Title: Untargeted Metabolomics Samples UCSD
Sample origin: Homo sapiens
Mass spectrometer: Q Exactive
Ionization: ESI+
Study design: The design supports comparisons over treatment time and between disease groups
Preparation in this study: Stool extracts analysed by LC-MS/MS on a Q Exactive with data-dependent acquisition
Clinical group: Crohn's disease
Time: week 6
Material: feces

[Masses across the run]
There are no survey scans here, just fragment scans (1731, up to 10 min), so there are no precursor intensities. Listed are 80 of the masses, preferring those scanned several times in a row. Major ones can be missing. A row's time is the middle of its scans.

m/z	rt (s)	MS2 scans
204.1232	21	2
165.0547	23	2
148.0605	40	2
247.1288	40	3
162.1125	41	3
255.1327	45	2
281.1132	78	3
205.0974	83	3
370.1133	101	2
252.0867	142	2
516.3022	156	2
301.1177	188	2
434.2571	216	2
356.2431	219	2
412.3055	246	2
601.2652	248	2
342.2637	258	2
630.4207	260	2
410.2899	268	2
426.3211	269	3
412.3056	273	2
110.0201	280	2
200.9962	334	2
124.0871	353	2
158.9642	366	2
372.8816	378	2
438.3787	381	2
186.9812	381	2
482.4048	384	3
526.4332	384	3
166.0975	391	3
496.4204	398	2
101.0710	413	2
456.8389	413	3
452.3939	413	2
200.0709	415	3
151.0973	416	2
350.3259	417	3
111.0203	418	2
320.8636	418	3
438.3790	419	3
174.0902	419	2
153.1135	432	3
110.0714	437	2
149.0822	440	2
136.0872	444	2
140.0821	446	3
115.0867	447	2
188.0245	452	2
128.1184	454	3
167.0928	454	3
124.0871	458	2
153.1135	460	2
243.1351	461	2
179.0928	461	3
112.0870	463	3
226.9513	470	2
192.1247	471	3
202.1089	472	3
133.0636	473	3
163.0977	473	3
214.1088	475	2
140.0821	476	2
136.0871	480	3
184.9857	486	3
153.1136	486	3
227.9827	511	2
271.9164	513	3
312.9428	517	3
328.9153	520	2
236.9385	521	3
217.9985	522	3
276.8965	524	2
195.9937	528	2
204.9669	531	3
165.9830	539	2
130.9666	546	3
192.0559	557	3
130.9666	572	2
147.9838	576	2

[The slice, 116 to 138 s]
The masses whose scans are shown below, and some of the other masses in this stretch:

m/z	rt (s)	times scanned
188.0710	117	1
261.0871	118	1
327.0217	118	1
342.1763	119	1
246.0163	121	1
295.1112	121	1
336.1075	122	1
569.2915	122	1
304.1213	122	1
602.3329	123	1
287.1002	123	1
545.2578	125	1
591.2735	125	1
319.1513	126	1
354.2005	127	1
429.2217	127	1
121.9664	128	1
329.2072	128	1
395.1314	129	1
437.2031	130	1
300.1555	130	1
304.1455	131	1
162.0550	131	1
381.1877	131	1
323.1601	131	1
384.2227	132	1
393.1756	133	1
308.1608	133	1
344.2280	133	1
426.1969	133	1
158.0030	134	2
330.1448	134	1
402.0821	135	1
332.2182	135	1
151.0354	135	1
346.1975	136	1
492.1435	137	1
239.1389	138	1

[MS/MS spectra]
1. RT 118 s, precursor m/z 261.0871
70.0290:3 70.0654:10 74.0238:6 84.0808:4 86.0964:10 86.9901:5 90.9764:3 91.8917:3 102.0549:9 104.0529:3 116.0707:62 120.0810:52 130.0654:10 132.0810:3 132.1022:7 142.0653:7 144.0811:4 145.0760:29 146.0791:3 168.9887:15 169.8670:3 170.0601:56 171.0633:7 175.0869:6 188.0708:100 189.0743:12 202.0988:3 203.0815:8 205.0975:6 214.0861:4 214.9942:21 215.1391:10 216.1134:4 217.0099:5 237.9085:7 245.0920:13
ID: Tentatively O=C(O)C1Cc2c([nH]c3ccccc23)C(C(=O)O)N1 (C13H12N2O4, [M+H]+). Estimated probability 0.52.
Peak formulas, by exact mass:
70.0654 = C4H8N+
74.0238 = C2H4NO2+
102.0549 = C4H8NO2+
120.0810 = C8H10N+
130.0654 = C9H8N+
142.0653 = C10H8N+
144.0811 = C10H10N+
145.0760 = C9H9N2+
170.0601 = C11H8NO+
175.0869 = C10H11N2O+
188.0708 = C11H10NO2+
203.0815 = C11H11N2O2+
205.0975 = C11H13N2O2+
Possible structures for C13H12N2O4 [M+H]+ (probability):
O=C(O)C1Cc2c([nH]c3ccccc23)C(C(=O)O)N1, p=0.52
O=CC(=O)NC(Cc1c[nH]c2ccccc12)C(=O)O (in silico), p=0.03
something else, p=0.45

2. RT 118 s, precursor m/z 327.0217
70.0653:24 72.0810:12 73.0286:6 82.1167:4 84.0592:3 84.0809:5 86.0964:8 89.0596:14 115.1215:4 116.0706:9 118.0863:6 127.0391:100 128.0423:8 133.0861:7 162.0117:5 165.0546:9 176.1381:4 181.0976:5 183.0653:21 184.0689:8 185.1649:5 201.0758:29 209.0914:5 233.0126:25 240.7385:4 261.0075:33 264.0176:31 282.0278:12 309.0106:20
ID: Tentatively Hirudonucleodisulfide b, CSc1c(C(O)CO)sc2nc3[nH]c(=O)[nH]c(=O)c3nc12 (C11H10N4O4S2, [M+H]+). This scan alone may not settle the call. Estimated probability 0.54.
Peak formulas, by exact mass:
73.0286 = C3H5O2+
127.0391 = C6H7O3+
162.0117 = C7H4N3S+
165.0546 = C9H9O3+
233.0126 = C9H5N4O2S+
309.0106 = C11H9N4O3S2+
Possible structures for C11H10N4O4S2 [M+H]+ (probability):
Hirudonucleodisulfide b, CSc1c(C(O)CO)sc2nc3[nH]c(=O)[nH]c(=O)c3nc12, p=0.54
something else, p=0.46

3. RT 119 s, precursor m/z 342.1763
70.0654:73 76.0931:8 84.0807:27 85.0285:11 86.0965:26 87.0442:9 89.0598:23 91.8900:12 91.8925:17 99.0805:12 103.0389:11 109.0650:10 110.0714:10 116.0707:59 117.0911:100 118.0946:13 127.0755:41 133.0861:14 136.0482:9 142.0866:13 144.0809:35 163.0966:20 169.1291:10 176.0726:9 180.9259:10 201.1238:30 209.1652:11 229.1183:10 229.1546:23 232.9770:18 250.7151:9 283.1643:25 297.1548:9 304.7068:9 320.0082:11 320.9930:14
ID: Composition C13H28NO9+; not identified further. This scan alone may not settle the call. Estimated probability 0.96.
Peak formulas, by exact mass:
85.0285 = C4H5O2+
87.0442 = C4H7O2+
89.0598 = C4H9O2+
99.0805 = C6H11O+
103.0389 = C4H7O3+
109.0650 = C7H9O+
117.0911 = C6H13O2+
127.0755 = C7H11O2+
133.0861 = C6H13O3+
163.0966 = C7H15O4+
297.1548 = C12H25O8+

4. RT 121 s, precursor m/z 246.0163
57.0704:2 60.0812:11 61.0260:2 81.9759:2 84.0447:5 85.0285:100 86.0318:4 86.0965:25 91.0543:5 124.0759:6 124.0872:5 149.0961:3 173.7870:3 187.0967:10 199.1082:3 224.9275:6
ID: Tentative composition C10H9KNO4+. This ion alone may not settle the call. Estimated probability 0.65.
Peak formulas, by exact mass:
84.0447 = C4H6NO+
85.0285 = C4H5O2+
91.0543 = C7H7+

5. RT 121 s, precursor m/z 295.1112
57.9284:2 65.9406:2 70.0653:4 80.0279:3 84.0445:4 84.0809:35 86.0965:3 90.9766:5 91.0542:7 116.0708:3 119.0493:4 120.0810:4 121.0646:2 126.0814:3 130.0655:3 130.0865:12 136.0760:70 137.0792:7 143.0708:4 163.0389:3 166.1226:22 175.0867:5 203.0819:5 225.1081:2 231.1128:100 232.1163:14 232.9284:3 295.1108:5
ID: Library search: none. Ranked ion formulas (unconfirmed): C14H19N2O3S+, score 0.60. If right, neutral C14H18N2O3S, [M+H]+. Assuming C14H19N2O3S+: fragments: 231.1128 C13H15N2O2+, 203.0819 C11H11N2O2+, 175.0867 C10H11N2O+, 166.1226 C10H16NO+, 143.0708 C7H11O3+, 136.0760 C8H10NO+, 130.0865 C6H12NO2+, 120.0810 C8H10N+, 91.0542 C7H7+, 84.0809 C5H10N+.

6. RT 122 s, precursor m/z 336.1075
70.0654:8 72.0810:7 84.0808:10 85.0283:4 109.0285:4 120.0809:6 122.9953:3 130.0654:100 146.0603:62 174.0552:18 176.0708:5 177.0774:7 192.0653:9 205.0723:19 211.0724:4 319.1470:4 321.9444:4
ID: Tentative composition C16H18NO7+. Estimated probability 0.81.
Peak formulas, by exact mass:
70.0654 = C4H8N+
72.0810 = C4H10N+
84.0808 = C5H10N+
85.0283 = C4H5O2+
120.0809 = C8H10N+
130.0654 = C9H8N+
146.0603 = C9H8NO+
174.0552 = C10H8NO2+
176.0708 = C10H10NO2+
192.0653 = C10H10NO3+

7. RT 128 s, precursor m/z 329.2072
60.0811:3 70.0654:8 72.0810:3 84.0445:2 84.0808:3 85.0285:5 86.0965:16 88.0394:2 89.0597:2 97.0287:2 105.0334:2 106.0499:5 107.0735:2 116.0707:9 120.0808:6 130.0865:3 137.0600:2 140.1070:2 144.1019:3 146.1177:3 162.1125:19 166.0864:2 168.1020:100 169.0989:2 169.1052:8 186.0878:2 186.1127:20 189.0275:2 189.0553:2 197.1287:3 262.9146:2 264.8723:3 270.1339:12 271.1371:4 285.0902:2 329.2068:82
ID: Likely formula C16H28N2O5 ([M+H]+, ion C16H29N2O5+). Estimated probability 0.79.
Peak formulas, by exact mass:
70.0654 = C4H8N+
85.0285 = C4H5O2+
86.0965 = C5H12N+
106.0499 = C3H8NO3+
116.0707 = C5H10NO2+
120.0808 = C8H10N+
162.1125 = C7H16NO3+
168.1020 = C9H14NO2+
186.1127 = C9H16NO3+
270.1339 = C13H20NO5+
329.2068 = C16H29N2O5+ precursor
Possible structures for C16H28N2O5 [M+H]+ (probability):
C[N+](C)(C)CC(CC(=O)[O-])OC(=O)CCC(=O)N1CCCCC1 (in silico), p=0.18
something else, p=0.82

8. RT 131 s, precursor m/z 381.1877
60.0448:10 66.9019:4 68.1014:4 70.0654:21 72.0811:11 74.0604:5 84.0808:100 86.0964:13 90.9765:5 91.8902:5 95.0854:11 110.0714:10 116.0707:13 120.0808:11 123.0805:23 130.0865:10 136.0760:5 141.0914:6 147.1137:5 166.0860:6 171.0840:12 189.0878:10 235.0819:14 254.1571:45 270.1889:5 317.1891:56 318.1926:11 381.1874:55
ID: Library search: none. Ranked ion formulas (unconfirmed): C16H33N2O4S2+, score 0.54. If right, neutral C16H32N2O4S2, [M+H]+. Assuming C16H33N2O4S2+: fragments: 317.1891 C15H29N2O3S+, 270.1889 C15H28NOS+, 254.1571 C14H24NOS+, 235.0819 C10H19O2S2+, 189.0878 C7H13N2O4+, 171.0840 C9H15OS+, 166.0860 C9H12NO2+, 147.1137 C6H15N2O2+, 141.0914 C8H13O2+, 136.0760 C8H10NO+, 130.0865 C6H12NO2+, 123.0805 C8H11O+, 120.0808 C8H10N+, 116.0707 C5H10NO2+, 95.0854 C7H11+, 86.0964 C5H12N+, 84.0808 C5H10N+, 74.0604 C3H8NO+, 72.0811 C4H10N+, 70.0654 C4H8N+, 60.0448 C2H6NO+.

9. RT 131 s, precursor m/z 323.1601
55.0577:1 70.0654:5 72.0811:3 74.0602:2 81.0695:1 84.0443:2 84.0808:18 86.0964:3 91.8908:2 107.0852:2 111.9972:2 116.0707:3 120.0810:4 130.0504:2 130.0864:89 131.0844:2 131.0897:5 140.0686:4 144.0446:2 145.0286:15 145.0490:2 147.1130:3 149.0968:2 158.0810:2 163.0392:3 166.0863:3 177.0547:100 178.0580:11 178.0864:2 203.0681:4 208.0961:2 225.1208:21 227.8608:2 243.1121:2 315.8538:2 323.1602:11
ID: Likely formula C16H22N2O5 ([M+H]+, ion C16H23N2O5+). Estimated probability 0.80.
Peak formulas, by exact mass:
70.0654 = C4H8N+
84.0808 = C5H10N+
120.0810 = C8H10N+
130.0864 = C6H12NO2+
145.0286 = C9H5O2+
177.0547 = C10H9O3+
323.1602 = C16H23N2O5+ precursor

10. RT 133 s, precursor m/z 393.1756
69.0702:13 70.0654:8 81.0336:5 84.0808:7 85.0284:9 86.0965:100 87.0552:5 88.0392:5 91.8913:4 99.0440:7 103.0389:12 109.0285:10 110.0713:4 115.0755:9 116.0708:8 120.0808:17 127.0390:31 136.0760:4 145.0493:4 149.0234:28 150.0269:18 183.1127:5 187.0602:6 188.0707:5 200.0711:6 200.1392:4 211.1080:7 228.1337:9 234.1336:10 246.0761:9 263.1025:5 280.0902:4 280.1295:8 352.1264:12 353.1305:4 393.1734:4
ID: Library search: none. No formula scored well. Losses from the precursor: C12H20O10 to 69.0702. Small ions: 127.0390 C6H7O3+, 120.0808 C8H10N+, 116.0708 C5H10NO2+, 115.0755 C6H11O2+, 109.0285 C6H5O2+, 103.0389 C4H7O3+, 99.0440 C5H7O2+, 88.0392 C3H6NO2+, 86.0965 C5H12N+, 85.0284 C4H5O2+, 84.0808 C5H10N+, 81.0336 C5H5O+, 70.0654 C4H8N+, 69.0702 C5H9+.

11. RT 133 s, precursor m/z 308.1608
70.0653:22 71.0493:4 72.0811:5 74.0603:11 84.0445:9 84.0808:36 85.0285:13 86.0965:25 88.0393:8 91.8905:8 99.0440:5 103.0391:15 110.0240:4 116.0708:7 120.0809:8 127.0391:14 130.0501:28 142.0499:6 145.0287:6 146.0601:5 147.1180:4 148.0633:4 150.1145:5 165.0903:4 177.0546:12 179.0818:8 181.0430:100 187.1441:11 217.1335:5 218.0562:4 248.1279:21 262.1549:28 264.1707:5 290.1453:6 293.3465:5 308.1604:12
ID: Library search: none. No formula scored well. Losses from the precursor: CH2O2 to 262.1549. Small ions: 142.0499 C6H8NO3+, 130.0501 C5H8NO3+, 127.0391 C6H7O3+, 120.0809 C8H10N+, 116.0708 C5H10NO2+, 103.0391 C4H7O3+, 88.0393 C3H6NO2+, 86.0965 C5H12N+, 85.0285 C4H5O2+, 84.0808 C5H10N+, 84.0445 C4H6NO+, 74.0603 C3H8NO+, 70.0653 C4H8N+.

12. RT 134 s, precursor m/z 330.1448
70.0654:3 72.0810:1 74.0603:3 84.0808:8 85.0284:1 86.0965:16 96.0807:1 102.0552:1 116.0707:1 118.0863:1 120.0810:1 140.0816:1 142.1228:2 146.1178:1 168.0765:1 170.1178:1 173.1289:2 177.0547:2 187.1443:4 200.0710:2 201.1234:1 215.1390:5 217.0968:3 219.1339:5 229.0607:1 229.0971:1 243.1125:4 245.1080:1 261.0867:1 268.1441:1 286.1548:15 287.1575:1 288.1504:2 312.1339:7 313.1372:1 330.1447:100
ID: [M+H]+ of C17H19N3O4; a weak lead is O=C(O)c1cn(C2CC2)c2cc(N3CCNCC3)c(O)cc2c1=O or something close to it. Estimated probability 0.50.
Peak formulas, by exact mass:
70.0654 = C4H8N+
72.0810 = C4H10N+
74.0603 = C3H8NO+
84.0808 = C5H10N+
85.0284 = C4H5O2+
86.0965 = C5H12N+
96.0807 = C6H10N+
116.0707 = C5H10NO2+
118.0863 = C5H12NO2+
120.0810 = C8H10N+
140.0816 = C6H10N3O+
168.0765 = C7H10N3O2+
170.1178 = C9H16NO2+
177.0547 = C10H9O3+
200.0710 = C12H10NO2+
217.0968 = C12H13N2O2+
229.0607 = C12H9N2O3+
243.1125 = C14H15N2O2+
261.0867 = C13H13N2O4+
268.1441 = C16H18N3O+
286.1548 = C16H20N3O2+
312.1339 = C17H18N3O3+
330.1447 = C17H20N3O4+ precursor
Possible structures for C17H19N3O4 [M+H]+ (probability):
O=C(O)c1cn(C2CC2)c2cc(N3CCNCC3)c(O)cc2c1=O, p=0.14
CC1COc2c(N3CCNCC3)ccc3c(=O)c(C(=O)O)cn1c23 (in silico), p=0.03
something else, p=0.83

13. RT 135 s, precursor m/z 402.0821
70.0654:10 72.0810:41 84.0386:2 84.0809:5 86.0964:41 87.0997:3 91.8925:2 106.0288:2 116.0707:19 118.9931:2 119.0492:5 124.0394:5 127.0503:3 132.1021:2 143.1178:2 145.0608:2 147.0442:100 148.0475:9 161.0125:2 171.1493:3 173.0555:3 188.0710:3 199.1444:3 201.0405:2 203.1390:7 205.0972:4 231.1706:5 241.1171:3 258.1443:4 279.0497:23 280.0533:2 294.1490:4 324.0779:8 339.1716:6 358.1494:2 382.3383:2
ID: Composition C19H16NO9+; not identified further. Estimated probability 0.96. Likely class: Carboxylic acids and derivatives. This scan alone may not settle the call.
Peak formulas, by exact mass:
70.0654 = C4H8N+
119.0492 = C8H7O+
124.0394 = C6H6NO2+
147.0442 = C9H7O2+
279.0497 = C13H11O7+

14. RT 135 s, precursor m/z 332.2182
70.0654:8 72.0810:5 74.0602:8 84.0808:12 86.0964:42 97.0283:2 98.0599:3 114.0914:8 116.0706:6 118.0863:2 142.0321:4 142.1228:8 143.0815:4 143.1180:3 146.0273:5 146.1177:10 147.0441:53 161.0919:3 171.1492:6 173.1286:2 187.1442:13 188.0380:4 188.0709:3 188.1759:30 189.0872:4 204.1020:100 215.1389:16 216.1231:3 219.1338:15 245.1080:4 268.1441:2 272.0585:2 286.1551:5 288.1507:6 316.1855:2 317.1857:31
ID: Likely formula C15H29N3O5 ([M+H]+, ion C15H30N3O5+). This scan alone may not settle the call. Estimated probability 0.93.
Peak formulas, by exact mass:
70.0654 = C4H8N+
72.0810 = C4H10N+
74.0602 = C3H8NO+
84.0808 = C5H10N+
86.0964 = C5H12N+
114.0914 = C6H12NO+
116.0706 = C5H10NO2+
142.1228 = C8H16NO+
146.1177 = C7H16NO2+
147.0441 = C9H7O2+
171.1492 = C9H19N2O+
187.1442 = C9H19N2O2+
188.1759 = C9H22N3O+
204.1020 = C12H14NO2+
215.1389 = C10H19N2O3+
219.1338 = C9H19N2O4+
Possible structures for C15H29N3O5 [M+H]+ (probability):
Leu-Thr-Val, CC(C)CC(N)C(=O)NC(C(=O)NC(C(=O)O)C(C)C)C(C)O, p=0.08
Ile-Thr-Val, CCC(C)C(N)C(=O)NC(C(=O)NC(C(=O)O)C(C)C)C(C)O, p=0.07
something else, p=0.85

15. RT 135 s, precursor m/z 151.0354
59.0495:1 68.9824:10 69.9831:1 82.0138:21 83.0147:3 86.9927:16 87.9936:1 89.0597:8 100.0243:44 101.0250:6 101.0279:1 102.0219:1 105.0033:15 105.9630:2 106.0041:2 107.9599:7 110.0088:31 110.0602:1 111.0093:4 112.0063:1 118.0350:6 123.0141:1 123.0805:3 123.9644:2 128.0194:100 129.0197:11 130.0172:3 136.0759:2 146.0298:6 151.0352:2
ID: Probably not a sample metabolite as such: magnesium adduct ion, MgC5H7N2O2+. Estimated probability 0.79.

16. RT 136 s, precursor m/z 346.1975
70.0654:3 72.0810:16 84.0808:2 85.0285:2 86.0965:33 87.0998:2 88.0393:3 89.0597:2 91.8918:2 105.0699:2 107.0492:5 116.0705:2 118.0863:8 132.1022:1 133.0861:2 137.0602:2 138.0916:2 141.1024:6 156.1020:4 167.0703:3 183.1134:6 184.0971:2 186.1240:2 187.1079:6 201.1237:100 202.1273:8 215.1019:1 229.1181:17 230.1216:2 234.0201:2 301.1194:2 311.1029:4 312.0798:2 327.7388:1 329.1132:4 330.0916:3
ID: [M+H]+ of C15H27N3O6; a weak lead is Asp-Leu-Val, CC(C)CC(NC(=O)C(N)CC(=O)O)C(=O)NC(C(=O)O)C(C)C or something close to it. Estimated probability 0.52.
Peak formulas, by exact mass:
72.0810 = C4H10N+
86.0965 = C5H12N+
107.0492 = C7H7O+
118.0863 = C5H12NO2+
141.1024 = C7H13N2O+
156.1020 = C8H14NO2+
183.1134 = C9H15N2O2+
187.1079 = C8H15N2O3+
201.1237 = C9H17N2O3+
229.1181 = C10H17N2O4+
Possible structures for C15H27N3O6 [M+H]+ (probability):
Asp-Leu-Val, CC(C)CC(NC(=O)C(N)CC(=O)O)C(=O)NC(C(=O)O)C(C)C, p=0.08
Asp-Ile-Val, CCC(C)C(NC(=O)C(N)CC(=O)O)C(=O)NC(C(=O)O)C(C)C, p=0.07
something else, p=0.85

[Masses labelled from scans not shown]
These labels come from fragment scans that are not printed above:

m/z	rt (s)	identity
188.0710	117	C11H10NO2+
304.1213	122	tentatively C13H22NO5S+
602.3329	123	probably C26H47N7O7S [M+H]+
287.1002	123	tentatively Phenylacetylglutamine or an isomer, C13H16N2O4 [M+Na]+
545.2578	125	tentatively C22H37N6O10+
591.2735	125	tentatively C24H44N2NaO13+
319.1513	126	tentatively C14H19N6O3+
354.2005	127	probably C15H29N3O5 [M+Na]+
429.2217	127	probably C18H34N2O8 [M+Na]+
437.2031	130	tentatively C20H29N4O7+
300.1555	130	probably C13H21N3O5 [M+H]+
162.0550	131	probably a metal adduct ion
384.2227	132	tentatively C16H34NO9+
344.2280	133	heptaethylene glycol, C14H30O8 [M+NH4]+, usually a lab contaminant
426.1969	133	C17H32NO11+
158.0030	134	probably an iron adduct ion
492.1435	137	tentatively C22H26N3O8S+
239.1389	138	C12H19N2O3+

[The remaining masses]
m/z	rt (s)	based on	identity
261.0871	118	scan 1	tentatively O=C(O)C1Cc2c([nH]c3ccccc23)C(C(=O)O)N1, C13H12N2O4 [M+H]+
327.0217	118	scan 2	tentatively Hirudonucleodisulfide b, C11H10N4O4S2 [M+H]+
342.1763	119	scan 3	probably C13H28NO9+
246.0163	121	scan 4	tentatively C10H9KNO4+
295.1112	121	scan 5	not assigned
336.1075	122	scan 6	tentatively C16H18NO7+
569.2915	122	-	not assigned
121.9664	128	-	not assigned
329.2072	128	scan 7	probably C16H28N2O5 [M+H]+
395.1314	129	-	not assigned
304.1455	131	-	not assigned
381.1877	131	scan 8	not assigned
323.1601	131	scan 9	probably C16H22N2O5 [M+H]+
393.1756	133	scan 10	not assigned
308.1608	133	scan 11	not assigned
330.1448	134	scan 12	tentatively O=C(O)c1cn(C2CC2)c2cc(N3CCNCC3)c(O)cc2c1=O or an isomer, C17H19N3O4 [M+H]+
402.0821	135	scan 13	probably C19H16NO9+
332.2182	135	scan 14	probably C15H29N3O5 [M+H]+
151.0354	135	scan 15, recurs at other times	probably a magnesium adduct ion (perhaps background, or a peak's tail)
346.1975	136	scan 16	tentatively Asp-Leu-Val or an isomer, C15H27N3O6 [M+H]+